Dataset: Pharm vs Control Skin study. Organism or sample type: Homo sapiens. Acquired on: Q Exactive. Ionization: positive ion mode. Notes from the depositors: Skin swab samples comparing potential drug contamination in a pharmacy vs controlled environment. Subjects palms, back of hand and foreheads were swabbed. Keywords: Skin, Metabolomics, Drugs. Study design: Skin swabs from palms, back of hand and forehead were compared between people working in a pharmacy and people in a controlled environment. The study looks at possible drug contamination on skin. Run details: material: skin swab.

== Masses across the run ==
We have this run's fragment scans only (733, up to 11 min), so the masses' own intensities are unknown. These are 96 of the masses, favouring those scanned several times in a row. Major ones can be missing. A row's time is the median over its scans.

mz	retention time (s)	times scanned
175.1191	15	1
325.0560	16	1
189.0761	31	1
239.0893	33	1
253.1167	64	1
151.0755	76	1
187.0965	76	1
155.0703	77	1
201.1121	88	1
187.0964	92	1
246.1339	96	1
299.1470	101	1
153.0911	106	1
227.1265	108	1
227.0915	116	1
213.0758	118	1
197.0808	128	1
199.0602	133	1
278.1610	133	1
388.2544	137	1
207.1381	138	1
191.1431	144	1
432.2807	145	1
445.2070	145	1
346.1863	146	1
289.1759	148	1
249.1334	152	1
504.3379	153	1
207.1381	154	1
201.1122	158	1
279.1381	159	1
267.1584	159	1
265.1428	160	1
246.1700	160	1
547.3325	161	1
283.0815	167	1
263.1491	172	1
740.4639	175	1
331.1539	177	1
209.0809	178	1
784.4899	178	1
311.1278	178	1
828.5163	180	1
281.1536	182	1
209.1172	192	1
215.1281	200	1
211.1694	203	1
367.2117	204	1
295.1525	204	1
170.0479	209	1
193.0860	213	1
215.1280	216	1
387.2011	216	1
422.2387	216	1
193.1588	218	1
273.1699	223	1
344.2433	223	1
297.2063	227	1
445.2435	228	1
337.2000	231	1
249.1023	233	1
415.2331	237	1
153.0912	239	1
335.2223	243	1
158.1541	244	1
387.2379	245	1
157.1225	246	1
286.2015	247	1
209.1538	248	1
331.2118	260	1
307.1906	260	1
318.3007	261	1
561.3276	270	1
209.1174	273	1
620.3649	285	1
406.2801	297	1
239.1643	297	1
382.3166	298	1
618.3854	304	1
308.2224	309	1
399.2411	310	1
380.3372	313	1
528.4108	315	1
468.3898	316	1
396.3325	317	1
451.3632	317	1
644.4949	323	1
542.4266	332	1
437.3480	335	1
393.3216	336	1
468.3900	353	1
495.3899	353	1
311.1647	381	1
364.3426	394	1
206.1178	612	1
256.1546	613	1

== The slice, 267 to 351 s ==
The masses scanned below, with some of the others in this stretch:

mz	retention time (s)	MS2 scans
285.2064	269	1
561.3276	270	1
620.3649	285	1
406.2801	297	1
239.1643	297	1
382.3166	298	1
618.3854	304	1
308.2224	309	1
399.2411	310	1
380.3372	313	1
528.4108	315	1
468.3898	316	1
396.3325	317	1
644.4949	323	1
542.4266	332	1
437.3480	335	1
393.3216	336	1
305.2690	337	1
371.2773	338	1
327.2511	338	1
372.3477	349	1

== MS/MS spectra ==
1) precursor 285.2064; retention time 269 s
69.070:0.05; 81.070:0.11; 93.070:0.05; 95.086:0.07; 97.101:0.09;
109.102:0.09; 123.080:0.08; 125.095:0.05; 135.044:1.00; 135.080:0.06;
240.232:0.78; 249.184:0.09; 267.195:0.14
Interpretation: Ion formula C16H29O4+; adduct and structure open.
Peak formulas, by exact mass:
m/z 267.195 C16H27O3+
m/z 249.184 C16H25O2+
m/z 135.080 C9H11O+
m/z 135.044 C8H7O2+
m/z 123.080 C8H11O+
m/z 109.102 C8H13+
m/z 97.101 C7H13+
m/z 95.086 C7H11+
m/z 93.070 C7H9+
m/z 81.070 C6H9+
m/z 69.070 C5H9+

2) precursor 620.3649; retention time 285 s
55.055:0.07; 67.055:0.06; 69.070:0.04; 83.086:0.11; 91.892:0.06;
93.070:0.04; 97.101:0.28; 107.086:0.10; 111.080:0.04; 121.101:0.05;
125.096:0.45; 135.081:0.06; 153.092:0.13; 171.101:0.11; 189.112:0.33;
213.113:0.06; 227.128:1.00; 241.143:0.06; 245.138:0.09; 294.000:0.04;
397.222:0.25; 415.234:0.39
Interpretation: Ion formula probably C30H54NO12+.
Peak formulas, by exact mass:
m/z 415.234 C21H35O8+
m/z 397.222 C21H33O7+
m/z 245.138 C12H21O5+
m/z 227.128 C12H19O4+
m/z 213.113 C11H17O4+
m/z 189.112 C9H17O4+
m/z 171.101 C9H15O3+
m/z 153.092 C9H13O2+
m/z 135.081 C9H11O+
m/z 125.096 C8H13O+
m/z 121.101 C9H13+
m/z 107.086 C8H11+
m/z 97.101 C7H13+
m/z 83.086 C6H11+
m/z 69.070 C5H9+
m/z 67.055 C5H7+
m/z 55.055 C4H7+

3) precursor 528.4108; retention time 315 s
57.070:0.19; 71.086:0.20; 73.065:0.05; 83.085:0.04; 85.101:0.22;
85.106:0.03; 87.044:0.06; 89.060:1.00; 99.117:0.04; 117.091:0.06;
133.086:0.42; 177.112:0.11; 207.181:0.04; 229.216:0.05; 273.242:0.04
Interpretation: Likely CCCCCCCCCCOCCOCCOCCOCCOCCOCCOCCOCCO or a close isomer (C26H54O9, [M+NH4]+). Class: Organooxygen compounds.
Peak formulas, by exact mass:
m/z 273.242 C16H33O3+
m/z 229.216 C14H29O2+
m/z 177.112 C8H17O4+
m/z 133.086 C6H13O3+
m/z 117.091 C6H13O2+
m/z 99.117 C7H15+
m/z 89.060 C4H9O2+
m/z 87.044 C4H7O2+
m/z 85.101 C6H13+
m/z 83.085 C6H11+
m/z 73.065 C4H9O+
m/z 71.086 C5H11+
m/z 57.070 C4H9+

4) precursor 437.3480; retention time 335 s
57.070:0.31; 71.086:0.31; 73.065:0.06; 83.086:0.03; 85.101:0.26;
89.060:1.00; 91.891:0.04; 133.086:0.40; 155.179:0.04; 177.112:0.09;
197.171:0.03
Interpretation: Tentatively CCCCCCCCCCCOCCOCCOCCOCCOCCOCCO or a related isomer (C23H48O7, [M+H]+). Class: Organooxygen compounds.
Peak formulas, by exact mass:
m/z 177.112 C8H17O4+
m/z 155.179 C11H23+
m/z 133.086 C6H13O3+
m/z 89.060 C4H9O2+
m/z 85.101 C6H13+
m/z 73.065 C4H9O+
m/z 71.086 C5H11+
m/z 57.070 C4H9+
Ranked candidates for C23H48O7 [M+H]+:
36% CCCCCCCCCCCOCCOCCOCCOCCOCCOCCO
64% other

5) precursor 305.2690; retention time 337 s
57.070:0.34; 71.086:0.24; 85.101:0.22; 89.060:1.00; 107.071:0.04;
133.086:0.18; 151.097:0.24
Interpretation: Tentatively 2-[2-(2-undecoxyethoxy)ethoxy]ethanol, CCCCCCCCCCCOCCOCCOCCO or a related isomer (C17H36O4, [M+H]+). Class: Organooxygen compounds.
Peak formulas, by exact mass:
m/z 151.097 C6H15O4+
m/z 107.071 C4H11O3+
m/z 85.101 C6H13+
m/z 71.086 C5H11+
m/z 57.070 C4H9+

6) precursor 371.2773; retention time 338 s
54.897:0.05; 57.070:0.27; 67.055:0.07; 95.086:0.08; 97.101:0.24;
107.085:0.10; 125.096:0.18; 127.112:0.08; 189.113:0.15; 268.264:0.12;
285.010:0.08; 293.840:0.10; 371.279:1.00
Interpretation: C19H40NaO5+; most likely C19H40O5 as [M+Na]+. No structure assigned. Class: Organooxygen compounds. This ion alone may not settle the call.
Peak formulas, by exact mass:
m/z 371.279 C19H40NaO5+ (precursor)
m/z 189.113 C9H17O4+
m/z 127.112 C8H15O+
m/z 125.096 C8H13O+
m/z 107.085 C8H11+
m/z 97.101 C7H13+
m/z 95.086 C7H11+
m/z 67.055 C5H7+
m/z 57.070 C4H9+

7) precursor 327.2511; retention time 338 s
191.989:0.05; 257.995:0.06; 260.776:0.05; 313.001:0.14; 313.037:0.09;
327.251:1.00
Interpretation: Appears at about the same time as scan 5, and the two masses fit one molecule, C17H36O4, as [M+H]+ there and [M+Na]+ here. So this ion is probably C17H36NaO4+.

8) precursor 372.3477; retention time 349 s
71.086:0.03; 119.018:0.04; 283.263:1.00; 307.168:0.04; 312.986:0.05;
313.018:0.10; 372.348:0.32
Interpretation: Ion formula probably C22H46NO3+.
Peak formulas, by exact mass:
m/z 372.348 C22H46NO3+ (precursor)
m/z 283.263 C18H35O2+

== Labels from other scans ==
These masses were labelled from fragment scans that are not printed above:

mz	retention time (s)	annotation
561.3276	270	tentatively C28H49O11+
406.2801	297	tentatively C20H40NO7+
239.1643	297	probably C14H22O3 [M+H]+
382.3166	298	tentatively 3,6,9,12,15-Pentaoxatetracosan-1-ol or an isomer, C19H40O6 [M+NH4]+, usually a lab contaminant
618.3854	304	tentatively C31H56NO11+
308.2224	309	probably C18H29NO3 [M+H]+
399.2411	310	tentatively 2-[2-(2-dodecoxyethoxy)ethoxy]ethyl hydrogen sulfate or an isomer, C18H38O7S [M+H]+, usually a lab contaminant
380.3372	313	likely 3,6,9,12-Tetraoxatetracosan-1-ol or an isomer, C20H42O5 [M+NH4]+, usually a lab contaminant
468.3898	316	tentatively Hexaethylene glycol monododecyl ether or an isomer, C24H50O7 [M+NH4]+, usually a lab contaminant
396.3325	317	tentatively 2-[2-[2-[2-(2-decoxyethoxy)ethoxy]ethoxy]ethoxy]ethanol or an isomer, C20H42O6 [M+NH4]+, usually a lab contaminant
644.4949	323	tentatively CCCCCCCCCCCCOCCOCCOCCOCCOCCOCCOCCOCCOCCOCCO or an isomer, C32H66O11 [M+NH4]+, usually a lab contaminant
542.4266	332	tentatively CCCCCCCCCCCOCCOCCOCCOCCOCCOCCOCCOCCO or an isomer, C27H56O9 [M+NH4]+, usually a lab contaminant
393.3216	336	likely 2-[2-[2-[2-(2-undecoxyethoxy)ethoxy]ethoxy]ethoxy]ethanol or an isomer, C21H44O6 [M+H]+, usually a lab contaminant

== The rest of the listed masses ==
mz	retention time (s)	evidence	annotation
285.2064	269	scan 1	C16H29O4+
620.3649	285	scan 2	tentatively C30H54NO12+
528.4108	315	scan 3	likely CCCCCCCCCCOCCOCCOCCOCCOCCOCCOCCOCCO or an isomer, C26H54O9 [M+NH4]+, usually a lab contaminant
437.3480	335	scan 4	tentatively CCCCCCCCCCCOCCOCCOCCOCCOCCOCCO or an isomer, C23H48O7 [M+H]+, usually a lab contaminant
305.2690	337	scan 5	tentatively 2-[2-(2-undecoxyethoxy)ethoxy]ethanol or an isomer, C17H36O4 [M+H]+, usually a lab contaminant
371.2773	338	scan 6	probably C19H40O5 [M+Na]+
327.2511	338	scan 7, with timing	probably [M+Na]+ of the molecule that gives 305.2690 (tentatively 2-[2-(2-undecoxyethoxy)ethoxy]ethanol or an isomer), usually a lab contaminant
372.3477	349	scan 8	tentatively C22H46NO3+

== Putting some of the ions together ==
- At 337 s, 2 masses probably come from one molecule, tentatively 2-[2-(2-undecoxyethoxy)ethoxy]ethanol or an isomer (C17H36O4), usually a lab contaminant: 305.2690 [M+H]+ and 327.2511 [M+Na]+.